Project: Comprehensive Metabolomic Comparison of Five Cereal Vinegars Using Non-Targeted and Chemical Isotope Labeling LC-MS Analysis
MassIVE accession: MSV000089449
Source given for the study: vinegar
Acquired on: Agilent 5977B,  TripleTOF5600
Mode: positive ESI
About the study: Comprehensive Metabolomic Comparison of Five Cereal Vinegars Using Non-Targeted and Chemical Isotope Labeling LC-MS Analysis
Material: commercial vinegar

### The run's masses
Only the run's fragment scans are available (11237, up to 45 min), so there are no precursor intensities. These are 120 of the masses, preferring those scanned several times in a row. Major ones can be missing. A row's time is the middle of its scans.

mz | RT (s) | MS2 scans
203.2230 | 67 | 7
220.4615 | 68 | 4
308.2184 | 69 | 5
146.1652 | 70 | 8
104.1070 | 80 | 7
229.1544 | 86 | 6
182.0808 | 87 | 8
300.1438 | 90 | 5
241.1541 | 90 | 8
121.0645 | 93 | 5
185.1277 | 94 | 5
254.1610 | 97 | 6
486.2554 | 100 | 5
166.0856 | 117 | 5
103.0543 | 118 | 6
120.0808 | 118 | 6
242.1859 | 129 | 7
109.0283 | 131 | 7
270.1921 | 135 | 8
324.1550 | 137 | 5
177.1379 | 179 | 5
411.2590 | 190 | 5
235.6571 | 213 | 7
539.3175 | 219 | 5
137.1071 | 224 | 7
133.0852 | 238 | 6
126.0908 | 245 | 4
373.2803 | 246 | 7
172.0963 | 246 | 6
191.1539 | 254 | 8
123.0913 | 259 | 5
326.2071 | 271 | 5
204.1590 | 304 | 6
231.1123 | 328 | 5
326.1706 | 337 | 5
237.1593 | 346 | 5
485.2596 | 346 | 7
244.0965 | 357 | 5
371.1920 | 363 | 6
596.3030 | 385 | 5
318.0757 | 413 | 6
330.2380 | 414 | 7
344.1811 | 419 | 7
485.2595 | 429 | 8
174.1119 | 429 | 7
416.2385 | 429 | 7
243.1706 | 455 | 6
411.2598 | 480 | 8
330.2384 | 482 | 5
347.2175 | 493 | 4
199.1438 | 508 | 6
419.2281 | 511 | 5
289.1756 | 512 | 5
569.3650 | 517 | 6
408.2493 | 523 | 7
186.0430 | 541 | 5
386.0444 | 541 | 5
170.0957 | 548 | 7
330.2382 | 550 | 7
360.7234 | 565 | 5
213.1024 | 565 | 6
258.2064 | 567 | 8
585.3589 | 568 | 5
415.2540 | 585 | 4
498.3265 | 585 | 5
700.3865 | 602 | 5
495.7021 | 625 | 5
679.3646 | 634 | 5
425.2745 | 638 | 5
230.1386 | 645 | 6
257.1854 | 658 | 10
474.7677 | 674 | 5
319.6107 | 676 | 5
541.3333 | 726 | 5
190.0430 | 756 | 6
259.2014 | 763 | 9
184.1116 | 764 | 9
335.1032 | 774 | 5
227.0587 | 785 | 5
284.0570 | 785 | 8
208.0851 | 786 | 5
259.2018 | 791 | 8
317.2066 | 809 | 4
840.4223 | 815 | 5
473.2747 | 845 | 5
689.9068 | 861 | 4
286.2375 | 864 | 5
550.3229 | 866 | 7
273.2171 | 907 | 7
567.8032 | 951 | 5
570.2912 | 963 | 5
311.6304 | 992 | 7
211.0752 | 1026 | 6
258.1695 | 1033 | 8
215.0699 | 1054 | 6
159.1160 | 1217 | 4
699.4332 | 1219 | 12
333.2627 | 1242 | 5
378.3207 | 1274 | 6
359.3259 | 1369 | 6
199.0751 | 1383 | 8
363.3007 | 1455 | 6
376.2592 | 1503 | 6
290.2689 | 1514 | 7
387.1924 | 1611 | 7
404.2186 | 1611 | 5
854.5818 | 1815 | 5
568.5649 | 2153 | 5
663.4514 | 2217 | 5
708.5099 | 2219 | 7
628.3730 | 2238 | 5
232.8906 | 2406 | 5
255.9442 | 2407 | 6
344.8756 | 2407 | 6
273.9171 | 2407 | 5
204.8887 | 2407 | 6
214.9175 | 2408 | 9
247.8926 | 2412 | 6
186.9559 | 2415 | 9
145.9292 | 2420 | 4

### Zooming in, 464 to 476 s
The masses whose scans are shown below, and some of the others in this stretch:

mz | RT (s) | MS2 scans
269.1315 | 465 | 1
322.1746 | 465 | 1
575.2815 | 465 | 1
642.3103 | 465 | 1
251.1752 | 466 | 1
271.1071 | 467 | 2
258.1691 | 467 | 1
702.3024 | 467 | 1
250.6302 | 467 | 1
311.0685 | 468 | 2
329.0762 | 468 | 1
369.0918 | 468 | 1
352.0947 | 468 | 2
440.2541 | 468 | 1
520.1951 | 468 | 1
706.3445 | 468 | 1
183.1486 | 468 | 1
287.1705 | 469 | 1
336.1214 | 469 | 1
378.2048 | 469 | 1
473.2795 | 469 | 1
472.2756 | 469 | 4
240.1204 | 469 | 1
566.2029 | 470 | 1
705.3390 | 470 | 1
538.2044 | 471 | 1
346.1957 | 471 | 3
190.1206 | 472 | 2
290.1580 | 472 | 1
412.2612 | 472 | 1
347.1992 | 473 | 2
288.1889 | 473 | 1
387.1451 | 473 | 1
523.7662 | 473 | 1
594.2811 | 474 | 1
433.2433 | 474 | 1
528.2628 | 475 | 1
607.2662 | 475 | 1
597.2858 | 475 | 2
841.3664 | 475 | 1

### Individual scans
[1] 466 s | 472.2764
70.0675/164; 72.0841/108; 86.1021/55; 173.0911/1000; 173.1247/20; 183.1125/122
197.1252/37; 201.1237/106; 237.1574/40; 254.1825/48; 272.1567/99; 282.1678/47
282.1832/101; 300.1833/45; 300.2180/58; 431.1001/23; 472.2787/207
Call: Likely formula C21H37N5O7 ([M+H]+, ion C21H38N5O7+). Estimated probability 0.97.
Possible structures for C21H37N5O7 [M+H]+ (probability): CC(C)C(NC(=O)C(N)C(C)O)C(=O)NC(C(=O)N1CCCC1C(=O)NCC(=O)O)C(C)C (6%) | CC(C)C(N)C(=O)NC(C(=O)NC(C(=O)N1CCCC1C(=O)NCC(=O)O)C(C)C)C(C)O (in silico) (5%) | CCC(C)C(N)C(=O)NC(CO)C(=O)NC(C(=O)N1CCCC1C(=O)NCC(=O)O)C(C)C (in silico) (4%) | none of these (85%)
Peaks: 472.2787: C21H38N5O7+ (precursor) | 300.2180: C16H30NO4+ | 272.1567: C7H22N5O6+ | 254.1825: C8H24N5O4+ | 201.1237: C9H17N2O3+ | 183.1125: C9H15N2O2+

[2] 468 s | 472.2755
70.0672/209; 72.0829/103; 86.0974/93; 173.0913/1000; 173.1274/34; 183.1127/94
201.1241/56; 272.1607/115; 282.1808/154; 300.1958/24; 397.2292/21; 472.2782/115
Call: Likely formula C21H37N5O7 ([M+H]+, ion C21H38N5O7+). Estimated probability 0.99.
Possible structures for C21H37N5O7 [M+H]+ (probability): CC(C)C(NC(=O)C(N)C(C)O)C(=O)NC(C(=O)N1CCCC1C(=O)NCC(=O)O)C(C)C (6%) | CC(C)C(N)C(=O)NC(C(=O)NC(C(=O)N1CCCC1C(=O)NCC(=O)O)C(C)C)C(C)O (in silico) (5%) | CCC(C)C(N)C(=O)NC(CO)C(=O)NC(C(=O)N1CCCC1C(=O)NCC(=O)O)C(C)C (in silico) (4%) | none of these (85%)
Peaks: 472.2782: C21H38N5O7+ (precursor) | 282.1808: C14H24N3O3+ | 272.1607: C12H22N3O4+ | 201.1241: C9H17N2O3+ | 183.1127: C9H15N2O2+ | 86.0974: C5H12N+

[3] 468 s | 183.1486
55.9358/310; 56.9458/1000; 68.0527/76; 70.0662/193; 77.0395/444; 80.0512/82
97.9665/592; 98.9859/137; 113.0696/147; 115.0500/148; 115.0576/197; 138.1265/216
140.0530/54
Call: Ion formula probably C10H19N2O+. The call may need more than this one scan. Much of the strong signal is not assigned to this ion.

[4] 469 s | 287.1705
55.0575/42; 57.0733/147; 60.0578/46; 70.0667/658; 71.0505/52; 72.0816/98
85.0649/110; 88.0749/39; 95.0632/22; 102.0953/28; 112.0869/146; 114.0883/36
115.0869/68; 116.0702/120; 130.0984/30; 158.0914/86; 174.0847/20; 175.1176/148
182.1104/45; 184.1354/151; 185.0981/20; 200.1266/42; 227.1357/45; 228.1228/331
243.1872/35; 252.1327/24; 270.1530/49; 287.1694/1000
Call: Low-mass fragments fit 116.0702 C5H10NO2+, 115.0869 C5H11N2O+, 88.0749 C4H10NO+, 72.0816 C4H10N+. No confident formula. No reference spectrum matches.

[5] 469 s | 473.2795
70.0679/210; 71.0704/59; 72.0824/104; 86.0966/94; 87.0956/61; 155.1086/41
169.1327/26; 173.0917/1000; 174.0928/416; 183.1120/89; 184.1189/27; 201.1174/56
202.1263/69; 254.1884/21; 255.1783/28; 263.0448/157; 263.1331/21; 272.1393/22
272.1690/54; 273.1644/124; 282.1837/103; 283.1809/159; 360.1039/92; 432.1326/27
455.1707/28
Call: Likely formula C21H37N5O7 ([M+H]+, ion C21H38N5O7+). The selected precursor is its M+1 isotope peak. Estimated probability 0.86.

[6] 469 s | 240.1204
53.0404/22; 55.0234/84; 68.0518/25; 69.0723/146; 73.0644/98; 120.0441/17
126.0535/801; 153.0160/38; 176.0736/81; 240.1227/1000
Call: Likely formula C10H19NO4 ([M+Na]+, ion C10H19NNaO4+). Another ion of the same compound would help confirm this. Estimated probability 0.88.
Peaks: 240.1227: C10H19NNaO4+ (precursor) | 153.0160: C5H6NaO4+ | 126.0535: C4H9NNaO2+ | 73.0644: C4H9O+

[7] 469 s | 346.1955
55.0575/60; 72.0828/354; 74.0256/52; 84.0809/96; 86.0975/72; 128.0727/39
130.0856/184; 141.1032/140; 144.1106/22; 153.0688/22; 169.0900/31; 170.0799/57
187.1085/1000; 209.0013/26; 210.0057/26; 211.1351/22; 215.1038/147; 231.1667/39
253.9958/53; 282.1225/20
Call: Likely formula C15H27N3O6 ([M+H]+, ion C15H28N3O6+). Estimated probability 0.97.
Peaks: 215.1038: C9H15N2O4+ | 187.1085: C8H15N2O3+ | 141.1032: C7H13N2O+ | 130.0856: C6H12NO2+ | 86.0975: C5H12N+ | 84.0809: C5H10N+

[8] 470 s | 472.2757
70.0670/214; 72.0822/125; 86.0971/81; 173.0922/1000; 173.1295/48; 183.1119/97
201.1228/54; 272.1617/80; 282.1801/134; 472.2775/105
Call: Likely formula C21H37N5O7 ([M+H]+, ion C21H38N5O7+). Estimated probability 0.99. Class: Polypeptides.
Possible structures for C21H37N5O7 [M+H]+ (probability): CC(C)C(NC(=O)C(N)C(C)O)C(=O)NC(C(=O)N1CCCC1C(=O)NCC(=O)O)C(C)C (6%) | CC(C)C(N)C(=O)NC(C(=O)NC(C(=O)N1CCCC1C(=O)NCC(=O)O)C(C)C)C(C)O (in silico) (5%) | CCC(C)C(N)C(=O)NC(CO)C(=O)NC(C(=O)N1CCCC1C(=O)NCC(=O)O)C(C)C (in silico) (4%) | none of these (85%)
Peaks: 472.2775: C21H38N5O7+ (precursor) | 282.1801: C14H24N3O3+ | 272.1617: C12H22N3O4+ | 201.1228: C9H17N2O3+ | 173.1295: C8H17N2O2+ | 173.0922: C7H13N2O3+ | 86.0971: C5H12N+

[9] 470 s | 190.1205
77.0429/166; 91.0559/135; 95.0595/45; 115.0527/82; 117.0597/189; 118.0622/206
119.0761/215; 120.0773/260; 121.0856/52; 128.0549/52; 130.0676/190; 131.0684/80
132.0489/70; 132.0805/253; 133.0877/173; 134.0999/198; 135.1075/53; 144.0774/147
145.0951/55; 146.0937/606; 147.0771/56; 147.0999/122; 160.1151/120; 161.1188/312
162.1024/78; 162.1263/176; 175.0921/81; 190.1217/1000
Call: Mass differences fit CO to 162.1263. Low-mass fragments fit 162.1024 C9H12N3+, 132.0805 C9H10N+, 121.0856 C5H13O3+. No confident formula. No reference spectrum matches.

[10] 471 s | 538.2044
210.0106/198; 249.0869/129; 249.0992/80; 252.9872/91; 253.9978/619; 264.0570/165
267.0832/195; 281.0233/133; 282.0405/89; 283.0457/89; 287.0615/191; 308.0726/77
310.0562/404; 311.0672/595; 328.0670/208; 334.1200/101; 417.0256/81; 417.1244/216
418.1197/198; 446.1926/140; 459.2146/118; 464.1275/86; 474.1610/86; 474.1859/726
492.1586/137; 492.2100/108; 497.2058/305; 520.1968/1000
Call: Mass differences fit H2O to 520.1968. Candidate ion formulas, none certain: C29H31F2N3O3P+ 0.25. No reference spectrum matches.

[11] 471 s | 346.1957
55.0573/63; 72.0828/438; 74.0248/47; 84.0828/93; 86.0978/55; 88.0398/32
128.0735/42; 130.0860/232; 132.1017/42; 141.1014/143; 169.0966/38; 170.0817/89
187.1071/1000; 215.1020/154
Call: Likely formula C15H27N3O6 ([M+H]+, ion C15H28N3O6+). Estimated probability 0.99.
Peaks: 215.1020: C9H15N2O4+ | 187.1071: C8H15N2O3+ | 170.0817: C8H12NO3+ | 141.1014: C7H13N2O+ | 132.1017: C6H14NO2+ | 130.0860: C6H12NO2+ | 74.0248: C2H4NO2+

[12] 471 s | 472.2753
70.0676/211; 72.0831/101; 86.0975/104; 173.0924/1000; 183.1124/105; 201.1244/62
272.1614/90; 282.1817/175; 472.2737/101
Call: Likely formula C21H37N5O7 ([M+H]+, ion C21H38N5O7+). Estimated probability 0.99.
Possible structures for C21H37N5O7 [M+H]+ (probability): CC(C)C(NC(=O)C(N)C(C)O)C(=O)NC(C(=O)N1CCCC1C(=O)NCC(=O)O)C(C)C (6%) | CC(C)C(N)C(=O)NC(C(=O)NC(C(=O)N1CCCC1C(=O)NCC(=O)O)C(C)C)C(C)O (in silico) (5%) | CCC(C)C(N)C(=O)NC(CO)C(=O)NC(C(=O)N1CCCC1C(=O)NCC(=O)O)C(C)C (in silico) (4%) | none of these (85%)
Peaks: 472.2737: C21H38N5O7+ (precursor) | 282.1817: C14H24N3O3+ | 272.1614: C12H22N3O4+ | 201.1244: C9H17N2O3+ | 183.1124: C9H15N2O2+ | 173.0924: C7H13N2O3+ | 86.0975: C5H12N+

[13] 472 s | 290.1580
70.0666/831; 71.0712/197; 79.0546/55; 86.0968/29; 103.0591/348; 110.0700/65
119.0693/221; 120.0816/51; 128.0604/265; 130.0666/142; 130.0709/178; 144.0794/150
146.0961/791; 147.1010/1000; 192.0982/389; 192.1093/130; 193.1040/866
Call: Low-mass fragments fit 146.0961 C10H12N+, 120.0816 C8H10N+, 79.0546 C6H7+. No confident formula. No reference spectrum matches.

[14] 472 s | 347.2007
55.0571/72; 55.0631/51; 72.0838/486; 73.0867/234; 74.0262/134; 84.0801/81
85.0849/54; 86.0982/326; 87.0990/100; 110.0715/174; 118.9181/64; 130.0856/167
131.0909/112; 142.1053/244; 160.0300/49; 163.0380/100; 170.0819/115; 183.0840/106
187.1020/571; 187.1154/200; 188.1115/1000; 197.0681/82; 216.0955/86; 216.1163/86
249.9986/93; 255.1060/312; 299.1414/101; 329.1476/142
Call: Ion formula probably C15H28N3O6+. The selected precursor is its M+1 isotope peak.

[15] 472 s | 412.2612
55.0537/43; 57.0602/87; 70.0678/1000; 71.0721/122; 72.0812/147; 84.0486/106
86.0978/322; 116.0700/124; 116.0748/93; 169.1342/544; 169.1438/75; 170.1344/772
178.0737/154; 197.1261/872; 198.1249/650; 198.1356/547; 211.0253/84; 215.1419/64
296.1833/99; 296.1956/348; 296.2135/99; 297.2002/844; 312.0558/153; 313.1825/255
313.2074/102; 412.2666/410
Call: Ion formula probably C20H35N4O5+. The selected precursor is its M+1 isotope peak.

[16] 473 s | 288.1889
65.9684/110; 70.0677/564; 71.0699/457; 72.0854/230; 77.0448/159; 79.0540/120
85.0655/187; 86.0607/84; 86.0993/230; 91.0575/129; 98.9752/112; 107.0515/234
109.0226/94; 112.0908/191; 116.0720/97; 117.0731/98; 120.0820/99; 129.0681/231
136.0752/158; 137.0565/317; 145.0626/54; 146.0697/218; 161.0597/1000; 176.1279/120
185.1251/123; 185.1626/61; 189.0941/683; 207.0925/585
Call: Ion formula probably C13H26N3O4+. The call may need more than this one scan. Much of the strong signal is not assigned to this ion.

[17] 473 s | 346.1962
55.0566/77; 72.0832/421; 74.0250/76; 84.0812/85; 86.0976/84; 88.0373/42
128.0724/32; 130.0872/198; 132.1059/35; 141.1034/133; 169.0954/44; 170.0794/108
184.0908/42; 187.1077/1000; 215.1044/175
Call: Low-mass fragments fit 141.1034 C7H13N2O+, 130.0872 C6H12NO2+, 86.0976 C5H12N+, 84.0812 C5H10N+. No confident formula. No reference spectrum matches.

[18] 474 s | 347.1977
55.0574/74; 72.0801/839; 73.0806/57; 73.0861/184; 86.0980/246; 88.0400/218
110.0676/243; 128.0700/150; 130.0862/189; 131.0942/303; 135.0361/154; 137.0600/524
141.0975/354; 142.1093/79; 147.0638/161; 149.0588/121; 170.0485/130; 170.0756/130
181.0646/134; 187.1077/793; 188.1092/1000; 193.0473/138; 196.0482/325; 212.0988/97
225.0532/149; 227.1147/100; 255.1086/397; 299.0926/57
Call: Low-mass fragments fit 88.0400 C3H6NO2+, 72.0801 C4H10N+. No confident formula. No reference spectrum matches.

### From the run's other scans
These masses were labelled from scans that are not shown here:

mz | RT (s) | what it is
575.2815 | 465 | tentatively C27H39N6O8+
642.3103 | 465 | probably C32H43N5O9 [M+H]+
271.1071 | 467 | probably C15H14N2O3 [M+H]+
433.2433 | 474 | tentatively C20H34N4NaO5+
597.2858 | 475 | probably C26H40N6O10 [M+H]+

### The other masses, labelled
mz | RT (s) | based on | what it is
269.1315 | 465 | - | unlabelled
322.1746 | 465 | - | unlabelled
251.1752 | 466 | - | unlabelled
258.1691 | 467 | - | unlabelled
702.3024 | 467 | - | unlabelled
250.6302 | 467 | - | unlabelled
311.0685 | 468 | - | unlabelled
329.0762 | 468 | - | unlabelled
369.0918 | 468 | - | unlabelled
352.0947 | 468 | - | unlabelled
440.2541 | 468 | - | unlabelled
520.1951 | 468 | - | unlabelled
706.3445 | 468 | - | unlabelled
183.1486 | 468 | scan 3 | tentatively C10H19N2O+ (the spectrum may be mixed)
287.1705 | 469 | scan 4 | unlabelled
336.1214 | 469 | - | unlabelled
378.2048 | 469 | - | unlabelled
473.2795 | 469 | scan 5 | perhaps an isotope peak of C21H38N5O7+
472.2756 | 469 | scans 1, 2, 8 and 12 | probably C21H37N5O7 [M+H]+
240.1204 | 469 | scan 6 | probably C10H19NO4 [M+Na]+
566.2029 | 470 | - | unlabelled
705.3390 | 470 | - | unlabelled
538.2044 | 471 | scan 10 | unlabelled
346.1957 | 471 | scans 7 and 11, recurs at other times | probably C15H27N3O6 [M+H]+ (perhaps background, or a peak's tail)
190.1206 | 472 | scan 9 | unlabelled
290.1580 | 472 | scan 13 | unlabelled
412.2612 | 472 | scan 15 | perhaps an isotope peak of C20H35N4O5+
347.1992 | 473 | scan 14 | perhaps an isotope peak of C15H28N3O6+
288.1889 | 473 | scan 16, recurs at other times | tentatively C13H26N3O4+ (the spectrum may be mixed) (perhaps background, or a peak's tail)
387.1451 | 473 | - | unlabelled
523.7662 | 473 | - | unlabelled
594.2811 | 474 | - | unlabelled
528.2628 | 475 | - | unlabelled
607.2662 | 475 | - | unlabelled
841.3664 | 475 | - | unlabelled